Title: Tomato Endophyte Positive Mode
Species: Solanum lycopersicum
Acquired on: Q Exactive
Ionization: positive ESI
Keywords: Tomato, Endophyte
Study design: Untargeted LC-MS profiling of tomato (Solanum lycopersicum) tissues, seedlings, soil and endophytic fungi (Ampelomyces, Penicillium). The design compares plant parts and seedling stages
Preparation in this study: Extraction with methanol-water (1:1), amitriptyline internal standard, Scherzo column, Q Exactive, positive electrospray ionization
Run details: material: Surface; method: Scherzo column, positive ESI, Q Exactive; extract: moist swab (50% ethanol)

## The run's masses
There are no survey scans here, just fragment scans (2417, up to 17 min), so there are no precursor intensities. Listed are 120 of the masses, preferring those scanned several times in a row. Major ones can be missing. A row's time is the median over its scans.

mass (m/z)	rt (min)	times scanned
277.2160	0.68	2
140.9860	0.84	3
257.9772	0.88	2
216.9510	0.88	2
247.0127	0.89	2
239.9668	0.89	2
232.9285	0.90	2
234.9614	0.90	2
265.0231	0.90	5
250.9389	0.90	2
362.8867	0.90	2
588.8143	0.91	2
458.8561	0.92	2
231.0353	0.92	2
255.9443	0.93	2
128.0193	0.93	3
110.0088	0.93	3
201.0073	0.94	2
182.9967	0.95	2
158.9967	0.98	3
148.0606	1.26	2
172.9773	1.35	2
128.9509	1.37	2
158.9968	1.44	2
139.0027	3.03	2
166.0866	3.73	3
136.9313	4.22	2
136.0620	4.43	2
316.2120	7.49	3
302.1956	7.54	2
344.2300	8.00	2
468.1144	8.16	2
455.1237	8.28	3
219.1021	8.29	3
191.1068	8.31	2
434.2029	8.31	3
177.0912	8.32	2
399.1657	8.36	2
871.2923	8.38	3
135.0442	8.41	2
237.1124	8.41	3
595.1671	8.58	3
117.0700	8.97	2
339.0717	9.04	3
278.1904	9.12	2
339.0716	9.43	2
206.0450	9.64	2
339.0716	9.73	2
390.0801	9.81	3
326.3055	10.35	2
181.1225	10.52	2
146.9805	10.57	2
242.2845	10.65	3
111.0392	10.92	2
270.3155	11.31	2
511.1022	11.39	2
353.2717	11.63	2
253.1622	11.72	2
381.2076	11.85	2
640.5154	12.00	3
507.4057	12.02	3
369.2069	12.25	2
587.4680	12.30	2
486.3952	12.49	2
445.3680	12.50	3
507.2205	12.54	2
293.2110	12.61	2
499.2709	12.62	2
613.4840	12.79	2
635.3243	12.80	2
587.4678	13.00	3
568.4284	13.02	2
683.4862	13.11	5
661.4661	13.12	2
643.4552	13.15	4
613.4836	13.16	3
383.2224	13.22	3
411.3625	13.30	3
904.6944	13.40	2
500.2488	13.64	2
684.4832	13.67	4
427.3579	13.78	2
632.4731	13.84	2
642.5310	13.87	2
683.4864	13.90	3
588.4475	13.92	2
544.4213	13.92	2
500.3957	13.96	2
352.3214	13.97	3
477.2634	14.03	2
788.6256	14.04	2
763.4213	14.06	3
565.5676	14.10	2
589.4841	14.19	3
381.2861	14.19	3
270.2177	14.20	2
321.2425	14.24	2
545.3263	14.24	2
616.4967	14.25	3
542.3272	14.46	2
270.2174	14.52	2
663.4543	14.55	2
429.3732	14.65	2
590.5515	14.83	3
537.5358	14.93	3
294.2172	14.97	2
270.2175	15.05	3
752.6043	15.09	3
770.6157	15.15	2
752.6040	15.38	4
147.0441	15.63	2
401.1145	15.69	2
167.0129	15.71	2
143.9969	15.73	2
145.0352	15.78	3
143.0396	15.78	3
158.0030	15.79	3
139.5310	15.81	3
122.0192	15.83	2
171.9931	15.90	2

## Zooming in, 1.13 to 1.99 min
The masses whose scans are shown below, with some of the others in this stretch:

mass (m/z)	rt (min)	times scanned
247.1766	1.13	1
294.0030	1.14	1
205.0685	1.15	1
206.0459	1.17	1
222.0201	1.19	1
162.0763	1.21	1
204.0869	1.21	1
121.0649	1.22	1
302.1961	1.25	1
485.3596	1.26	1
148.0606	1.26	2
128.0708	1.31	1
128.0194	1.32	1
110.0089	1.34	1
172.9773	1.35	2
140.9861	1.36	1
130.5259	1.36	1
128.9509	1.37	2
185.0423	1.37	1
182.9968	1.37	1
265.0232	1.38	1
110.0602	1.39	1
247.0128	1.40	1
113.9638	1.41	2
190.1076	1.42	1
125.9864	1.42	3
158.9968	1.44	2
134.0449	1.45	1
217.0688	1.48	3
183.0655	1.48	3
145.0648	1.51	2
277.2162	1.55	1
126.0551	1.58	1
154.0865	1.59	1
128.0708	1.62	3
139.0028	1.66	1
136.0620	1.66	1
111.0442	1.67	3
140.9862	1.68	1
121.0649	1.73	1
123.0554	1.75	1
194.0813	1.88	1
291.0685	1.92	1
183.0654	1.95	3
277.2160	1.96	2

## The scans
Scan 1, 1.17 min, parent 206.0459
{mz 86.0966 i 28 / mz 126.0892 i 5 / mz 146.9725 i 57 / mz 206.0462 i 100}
Assigned product ions: 146.9725 C2H4NaO4S+, 126.0892 C5H13NNaO+, 86.0966 C5H12N+. Likely choline sulfate, C[N+](C)(C)CCOS(=O)(=O)[O-] (C5H13NO4S, [M+Na]+). Class: Organic sulfuric acids and derivatives.
Ranked candidates for C5H13NO4S [M+Na]+:
- choline sulfate, C[N+](C)(C)CCOS(=O)(=O)[O-], p=80%
- none of these, p=20%

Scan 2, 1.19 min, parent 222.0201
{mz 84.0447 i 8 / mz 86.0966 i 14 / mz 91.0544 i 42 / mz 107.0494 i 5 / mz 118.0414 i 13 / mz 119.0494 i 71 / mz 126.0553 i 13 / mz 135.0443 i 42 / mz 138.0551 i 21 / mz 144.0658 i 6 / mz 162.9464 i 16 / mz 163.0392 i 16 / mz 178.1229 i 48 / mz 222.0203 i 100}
Comes out with scan 1, and the two masses fit one molecule, C5H13NO4S, as [M+Na]+ there and [M+K]+ here. So this ion is probably C5H13KNO4S+.

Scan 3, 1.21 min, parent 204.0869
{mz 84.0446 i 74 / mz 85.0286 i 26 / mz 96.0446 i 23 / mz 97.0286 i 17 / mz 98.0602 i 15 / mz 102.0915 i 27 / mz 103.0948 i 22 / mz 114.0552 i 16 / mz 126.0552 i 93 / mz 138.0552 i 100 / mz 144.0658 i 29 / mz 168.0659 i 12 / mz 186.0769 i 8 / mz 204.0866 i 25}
Fragment formulas: 144.0658 C6H10NO3+, 138.0552 C7H8NO2+, 126.0552 C6H8NO2+, 102.0915 C5H12NO+, 85.0286 C4H5O2+, 84.0446 C4H6NO+. Likely N-acetylglucosamine, CC(=O)NC1C(O)OC(CO)C(O)C1O or a close isomer (C8H15NO6, [M+H-H2O]+). Class: Organooxygen compounds.
Ranked candidates for C8H15NO6 [M+H-H2O]+:
- N-acetylglucosamine, CC(=O)NC1C(O)OC(CO)C(O)C1O, p=44%
- N-Acetyl-D-Mannosamine, CC(=O)NC(C=O)C(O)C(O)C(O)CO, p=5%
- none of these, p=51%

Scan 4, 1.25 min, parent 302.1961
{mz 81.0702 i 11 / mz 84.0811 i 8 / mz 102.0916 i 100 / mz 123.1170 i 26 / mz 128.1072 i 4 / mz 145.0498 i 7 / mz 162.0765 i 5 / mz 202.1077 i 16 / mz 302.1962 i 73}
[M+H]+ of C15H27NO5; a weak lead is CC1(C)CC(OC(=O)CCC(=O)O)CC(C)(C)N1CCO or something close to it.

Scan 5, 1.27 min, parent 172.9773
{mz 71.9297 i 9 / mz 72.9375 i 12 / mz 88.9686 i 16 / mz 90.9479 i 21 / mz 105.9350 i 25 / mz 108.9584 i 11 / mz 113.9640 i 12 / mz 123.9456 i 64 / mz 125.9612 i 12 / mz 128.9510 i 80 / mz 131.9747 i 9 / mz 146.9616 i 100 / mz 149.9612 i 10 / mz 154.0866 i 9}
Reads as inorganic or metal-containing ion.

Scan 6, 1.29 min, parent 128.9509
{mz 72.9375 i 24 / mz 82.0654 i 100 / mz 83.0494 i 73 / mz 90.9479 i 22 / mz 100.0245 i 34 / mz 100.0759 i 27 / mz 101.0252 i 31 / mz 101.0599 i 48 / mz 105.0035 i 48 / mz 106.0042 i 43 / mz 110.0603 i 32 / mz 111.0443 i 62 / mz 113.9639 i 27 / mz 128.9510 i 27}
Reads as inorganic or metal-containing ion. This scan alone may not settle the call.

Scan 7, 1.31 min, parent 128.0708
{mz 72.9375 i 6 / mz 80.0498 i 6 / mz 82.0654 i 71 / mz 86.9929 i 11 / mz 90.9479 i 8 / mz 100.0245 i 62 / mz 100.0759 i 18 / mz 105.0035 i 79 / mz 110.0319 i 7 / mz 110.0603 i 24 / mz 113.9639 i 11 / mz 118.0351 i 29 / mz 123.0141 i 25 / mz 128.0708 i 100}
Composition C6H10NO2+; not identified further.

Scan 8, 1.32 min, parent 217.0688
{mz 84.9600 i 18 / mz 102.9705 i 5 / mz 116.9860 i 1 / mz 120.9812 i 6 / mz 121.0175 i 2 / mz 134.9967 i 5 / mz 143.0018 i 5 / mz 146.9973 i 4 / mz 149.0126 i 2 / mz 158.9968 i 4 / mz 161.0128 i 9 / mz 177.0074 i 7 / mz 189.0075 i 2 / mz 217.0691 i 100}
Composition C7H14NaO6+; not identified further. This scan alone may not settle the call.

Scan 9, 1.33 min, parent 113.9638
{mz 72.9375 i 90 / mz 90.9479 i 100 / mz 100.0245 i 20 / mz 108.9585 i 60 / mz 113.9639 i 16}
Reads as iron adduct ion (FeC2H4NO+).

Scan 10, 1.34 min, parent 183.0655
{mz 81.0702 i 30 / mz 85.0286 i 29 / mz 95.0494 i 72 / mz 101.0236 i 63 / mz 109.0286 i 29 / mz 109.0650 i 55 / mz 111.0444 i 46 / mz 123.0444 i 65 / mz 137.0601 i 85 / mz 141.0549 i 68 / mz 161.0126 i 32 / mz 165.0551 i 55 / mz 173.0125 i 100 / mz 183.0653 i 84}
Composition C9H11O4+; not identified further.

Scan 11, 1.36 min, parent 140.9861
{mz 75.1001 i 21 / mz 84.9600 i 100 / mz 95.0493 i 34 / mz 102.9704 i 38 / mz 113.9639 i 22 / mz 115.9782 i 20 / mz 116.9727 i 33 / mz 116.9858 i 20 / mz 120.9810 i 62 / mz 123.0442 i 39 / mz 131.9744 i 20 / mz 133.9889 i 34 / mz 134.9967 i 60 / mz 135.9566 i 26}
Reads as inorganic or metal-containing ion.

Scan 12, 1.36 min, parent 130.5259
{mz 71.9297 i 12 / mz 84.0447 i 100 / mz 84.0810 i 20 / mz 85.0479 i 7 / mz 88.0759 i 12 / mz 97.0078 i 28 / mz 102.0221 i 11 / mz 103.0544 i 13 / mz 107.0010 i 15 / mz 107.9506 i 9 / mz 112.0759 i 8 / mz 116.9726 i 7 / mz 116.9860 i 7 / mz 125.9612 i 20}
Not annotated.

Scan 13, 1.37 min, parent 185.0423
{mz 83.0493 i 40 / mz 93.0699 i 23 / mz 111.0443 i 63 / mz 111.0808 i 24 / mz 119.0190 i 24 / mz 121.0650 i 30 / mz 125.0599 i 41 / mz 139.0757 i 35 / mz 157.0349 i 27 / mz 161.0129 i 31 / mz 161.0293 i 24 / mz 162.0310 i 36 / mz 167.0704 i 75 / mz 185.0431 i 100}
Ion formula probably C6H10NaO5+. This scan alone may not settle the call. Some main peaks are unassigned, so the spectrum may be mixed.

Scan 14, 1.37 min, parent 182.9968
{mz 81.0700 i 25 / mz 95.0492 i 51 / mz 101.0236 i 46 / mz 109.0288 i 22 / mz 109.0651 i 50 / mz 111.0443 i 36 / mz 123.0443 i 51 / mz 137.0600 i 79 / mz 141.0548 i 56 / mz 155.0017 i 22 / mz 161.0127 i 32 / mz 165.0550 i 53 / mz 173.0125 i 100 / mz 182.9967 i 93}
Losses from the precursor: CO to 155.0017. Low-mass fragments fit 109.0288 C6H5O2+, 101.0236 C4H5O3+.

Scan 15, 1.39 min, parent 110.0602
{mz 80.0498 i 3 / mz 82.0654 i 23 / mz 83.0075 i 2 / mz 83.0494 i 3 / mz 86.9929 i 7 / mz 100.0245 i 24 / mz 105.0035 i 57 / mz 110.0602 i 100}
Composition C6H8NO+; not identified further.

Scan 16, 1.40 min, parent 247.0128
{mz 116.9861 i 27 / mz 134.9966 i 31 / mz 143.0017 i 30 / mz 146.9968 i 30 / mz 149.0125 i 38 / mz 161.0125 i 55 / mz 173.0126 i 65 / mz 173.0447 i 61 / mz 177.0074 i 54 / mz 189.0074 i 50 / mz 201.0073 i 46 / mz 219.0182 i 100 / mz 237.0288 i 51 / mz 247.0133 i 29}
Reads as metal adduct ion.

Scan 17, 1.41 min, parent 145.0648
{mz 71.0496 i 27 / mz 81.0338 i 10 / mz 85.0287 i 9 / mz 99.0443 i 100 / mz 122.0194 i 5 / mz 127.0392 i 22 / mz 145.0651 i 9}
Ion formula probably C10H9O+. The call may need more than this one scan. Some main peaks are unassigned, so the spectrum may be mixed.

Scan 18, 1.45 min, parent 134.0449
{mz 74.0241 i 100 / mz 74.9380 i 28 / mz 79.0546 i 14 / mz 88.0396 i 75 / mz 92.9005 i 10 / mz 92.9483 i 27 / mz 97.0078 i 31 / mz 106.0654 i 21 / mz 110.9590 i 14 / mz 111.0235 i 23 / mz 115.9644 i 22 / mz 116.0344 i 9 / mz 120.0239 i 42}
Tentatively Aspartic acid, NC(CC(=O)O)C(=O)O (C4H7NO4, [M+H]+).

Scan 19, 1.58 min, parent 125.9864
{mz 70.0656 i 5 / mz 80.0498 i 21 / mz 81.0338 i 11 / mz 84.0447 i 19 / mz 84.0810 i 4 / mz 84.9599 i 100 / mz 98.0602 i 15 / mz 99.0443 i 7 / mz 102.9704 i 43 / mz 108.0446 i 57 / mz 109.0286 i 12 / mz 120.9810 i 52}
Reads as calcium adduct ion (CaC3H4NO2+).

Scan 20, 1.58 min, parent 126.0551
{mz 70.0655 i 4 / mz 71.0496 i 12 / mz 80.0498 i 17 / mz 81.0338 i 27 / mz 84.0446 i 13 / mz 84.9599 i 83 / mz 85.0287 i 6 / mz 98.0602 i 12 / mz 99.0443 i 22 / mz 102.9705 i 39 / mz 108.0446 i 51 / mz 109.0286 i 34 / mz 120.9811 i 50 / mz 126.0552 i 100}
Peaks explained: 109.0286 C6H5O2+, 108.0446 C6H6NO+, 99.0443 C5H7O2+, 81.0338 C5H5O+. Likely formula C6H7NO2 ([M+H]+, ion C6H8NO2+).
Ranked candidates for C6H7NO2 [M+H]+:
- 4-Aminocatechol, Nc1ccc(O)c(O)c1, p=10%
- aminohydroquinone, Nc1cc(O)ccc1O, p=5%
- none of these, p=85%

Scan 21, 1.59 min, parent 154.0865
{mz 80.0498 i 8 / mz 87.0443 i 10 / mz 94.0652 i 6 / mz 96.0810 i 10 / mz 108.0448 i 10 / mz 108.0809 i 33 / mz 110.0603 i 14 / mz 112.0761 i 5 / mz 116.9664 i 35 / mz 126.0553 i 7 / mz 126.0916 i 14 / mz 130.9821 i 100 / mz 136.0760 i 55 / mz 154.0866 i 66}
Assigned product ions: 136.0760 C8H10NO+, 126.0916 C7H12NO+, 108.0809 C7H10N+. Composition C8H12NO2+; not identified further.

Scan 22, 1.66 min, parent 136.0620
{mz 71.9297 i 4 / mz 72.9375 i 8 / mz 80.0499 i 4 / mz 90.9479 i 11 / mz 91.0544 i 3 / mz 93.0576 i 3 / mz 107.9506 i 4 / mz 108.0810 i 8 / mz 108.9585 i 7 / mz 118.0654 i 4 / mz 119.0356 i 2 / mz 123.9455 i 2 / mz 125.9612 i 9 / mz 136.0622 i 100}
Ion formula probably C5H6N5+.

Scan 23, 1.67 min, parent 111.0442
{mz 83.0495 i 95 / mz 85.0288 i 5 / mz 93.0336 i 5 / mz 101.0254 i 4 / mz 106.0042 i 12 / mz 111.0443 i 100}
Assigned product ions: 93.0336 C6H5O+, 85.0288 C4H5O2+, 83.0495 C5H7O+. Likely formula C6H6O2 ([M+H]+, ion C6H7O2+).
Ranked candidates for C6H6O2 [M+H]+:
- Hydroquinone, Oc1ccc(O)cc1, p=9%
- Resorcinol, Oc1cccc(O)c1, p=6%
- Catechol, Oc1ccccc1O, p=6%
- 5-Methylfurfural, Cc1ccc(C=O)o1, p=4%
- none of these, p=75%

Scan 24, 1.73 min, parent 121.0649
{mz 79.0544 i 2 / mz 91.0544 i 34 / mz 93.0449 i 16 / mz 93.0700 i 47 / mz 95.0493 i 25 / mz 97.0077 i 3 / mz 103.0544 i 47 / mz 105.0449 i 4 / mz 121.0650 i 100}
Composition C8H9O+; not identified further.

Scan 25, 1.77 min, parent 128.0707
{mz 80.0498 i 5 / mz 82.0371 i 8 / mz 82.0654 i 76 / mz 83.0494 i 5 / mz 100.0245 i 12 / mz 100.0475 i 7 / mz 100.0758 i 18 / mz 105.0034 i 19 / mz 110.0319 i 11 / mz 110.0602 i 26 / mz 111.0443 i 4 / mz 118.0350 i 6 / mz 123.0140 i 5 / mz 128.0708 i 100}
Composition C6H10NO2+; not identified further.

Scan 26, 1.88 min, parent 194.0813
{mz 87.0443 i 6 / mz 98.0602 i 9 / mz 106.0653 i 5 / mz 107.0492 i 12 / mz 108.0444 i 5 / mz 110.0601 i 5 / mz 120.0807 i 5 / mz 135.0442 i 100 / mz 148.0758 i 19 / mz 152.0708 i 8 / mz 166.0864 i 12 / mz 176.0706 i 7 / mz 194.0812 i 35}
Assigned product ions: 166.0864 C9H12NO2+, 152.0708 C8H10NO2+, 148.0758 C9H10NO+, 135.0442 C8H7O2+, 107.0492 C7H7O+, 98.0602 C5H8NO+. Composition C10H12NO3+; not identified further.

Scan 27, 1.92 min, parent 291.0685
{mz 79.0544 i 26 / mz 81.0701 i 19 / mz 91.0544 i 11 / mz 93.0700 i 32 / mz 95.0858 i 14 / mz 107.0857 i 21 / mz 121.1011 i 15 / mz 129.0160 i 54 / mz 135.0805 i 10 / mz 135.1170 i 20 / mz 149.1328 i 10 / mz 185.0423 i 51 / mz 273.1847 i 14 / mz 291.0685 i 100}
Likely formula C9H16O9 ([M+Na]+, ion C9H16NaO9+).
Ranked candidates for C9H16O9 [M+Na]+:
- 2-(beta-mannosyl)-glyceric acid, O=C(O)C(CO)OC1OC(CO)C(O)C(O)C1O, p=18%
- beta-mannosylglycerate, O=C(OC1OC(CO)C(O)C(O)C1O)C(O)CO, p=17%
- none of these, p=65%

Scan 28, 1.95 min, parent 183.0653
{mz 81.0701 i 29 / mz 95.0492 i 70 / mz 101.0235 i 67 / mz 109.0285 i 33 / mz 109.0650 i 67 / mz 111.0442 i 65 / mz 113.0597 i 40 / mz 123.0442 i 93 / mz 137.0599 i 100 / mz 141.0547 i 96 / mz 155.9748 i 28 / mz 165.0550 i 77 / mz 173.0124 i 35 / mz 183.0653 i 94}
Assigned product ions: 165.0550 C9H9O3+, 141.0547 C7H9O3+, 137.0599 C8H9O2+, 123.0442 C7H7O2+, 109.0650 C7H9O+, 95.0492 C6H7O+. Composition C9H11O4+; not identified further.

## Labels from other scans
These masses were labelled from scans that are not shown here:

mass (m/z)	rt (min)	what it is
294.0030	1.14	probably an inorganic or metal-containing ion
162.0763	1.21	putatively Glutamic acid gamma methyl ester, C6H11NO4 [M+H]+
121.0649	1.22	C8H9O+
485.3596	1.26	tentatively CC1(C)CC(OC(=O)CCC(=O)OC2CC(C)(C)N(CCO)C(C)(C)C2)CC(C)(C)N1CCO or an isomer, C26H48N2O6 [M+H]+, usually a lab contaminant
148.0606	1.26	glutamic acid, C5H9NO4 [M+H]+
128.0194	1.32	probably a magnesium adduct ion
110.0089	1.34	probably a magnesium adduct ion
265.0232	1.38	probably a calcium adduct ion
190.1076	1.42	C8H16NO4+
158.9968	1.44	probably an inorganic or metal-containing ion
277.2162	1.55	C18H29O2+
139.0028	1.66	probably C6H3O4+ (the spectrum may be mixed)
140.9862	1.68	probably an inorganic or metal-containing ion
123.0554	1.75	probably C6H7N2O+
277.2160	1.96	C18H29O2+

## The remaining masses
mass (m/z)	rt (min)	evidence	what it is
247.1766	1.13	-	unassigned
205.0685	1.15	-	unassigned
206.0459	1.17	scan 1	likely choline sulfate, C5H13NO4S [M+Na]+
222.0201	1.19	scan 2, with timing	probably [M+K]+ of the molecule that gives 206.0459 (likely choline sulfate)
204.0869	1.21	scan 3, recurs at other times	likely N-acetylglucosamine or an isomer, C8H15NO6 [M+H-H2O]+ (perhaps background, or a peak's tail)
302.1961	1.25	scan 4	tentatively CC1(C)CC(OC(=O)CCC(=O)O)CC(C)(C)N1CCO or an isomer, C15H27NO5 [M+H]+, usually a lab contaminant
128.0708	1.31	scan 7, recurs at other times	probably C6H10NO2+ (perhaps background, or a peak's tail)
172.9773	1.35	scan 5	probably an inorganic or metal-containing ion
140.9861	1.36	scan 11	probably an inorganic or metal-containing ion
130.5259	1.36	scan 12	unassigned
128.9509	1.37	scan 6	probably an inorganic or metal-containing ion
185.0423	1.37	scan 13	tentatively C6H10NaO5+ (the spectrum may be mixed)
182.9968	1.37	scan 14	unassigned
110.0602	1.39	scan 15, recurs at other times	probably C6H8NO+ (perhaps background, or a peak's tail)
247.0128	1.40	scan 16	probably a metal adduct ion
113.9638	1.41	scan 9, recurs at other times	probably an iron adduct ion (perhaps background, or a peak's tail)
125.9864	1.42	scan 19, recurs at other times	probably a calcium adduct ion (perhaps background, or a peak's tail)
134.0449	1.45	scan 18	tentatively Aspartic acid, C4H7NO4 [M+H]+
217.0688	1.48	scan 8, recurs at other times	probably C7H14NaO6+ (perhaps background, or a peak's tail)
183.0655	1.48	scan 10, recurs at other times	C9H11O4+ (perhaps background, or a peak's tail)
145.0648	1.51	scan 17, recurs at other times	tentatively C10H9O+ (the spectrum may be mixed) (perhaps background, or a peak's tail)
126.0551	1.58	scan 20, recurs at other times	probably C6H7NO2 [M+H]+ (perhaps background, or a peak's tail)
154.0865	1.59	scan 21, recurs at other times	probably C8H12NO2+ (perhaps background, or a peak's tail)
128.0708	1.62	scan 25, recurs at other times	C6H10NO2+ (perhaps background, or a peak's tail)
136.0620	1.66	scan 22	tentatively C5H6N5+
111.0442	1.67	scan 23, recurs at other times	probably C6H6O2 [M+H]+ (perhaps background, or a peak's tail)
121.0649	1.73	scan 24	C8H9O+
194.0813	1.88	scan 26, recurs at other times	C10H12NO3+ (perhaps background, or a peak's tail)
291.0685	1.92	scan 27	probably C9H16O9 [M+Na]+
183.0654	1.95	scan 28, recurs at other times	C9H11O4+ (perhaps background, or a peak's tail)

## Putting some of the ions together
- At 1.17 min, 2 masses probably come from one molecule, likely choline sulfate (C5H13NO4S): 206.0459 [M+Na]+ and 222.0201 [M+K]+.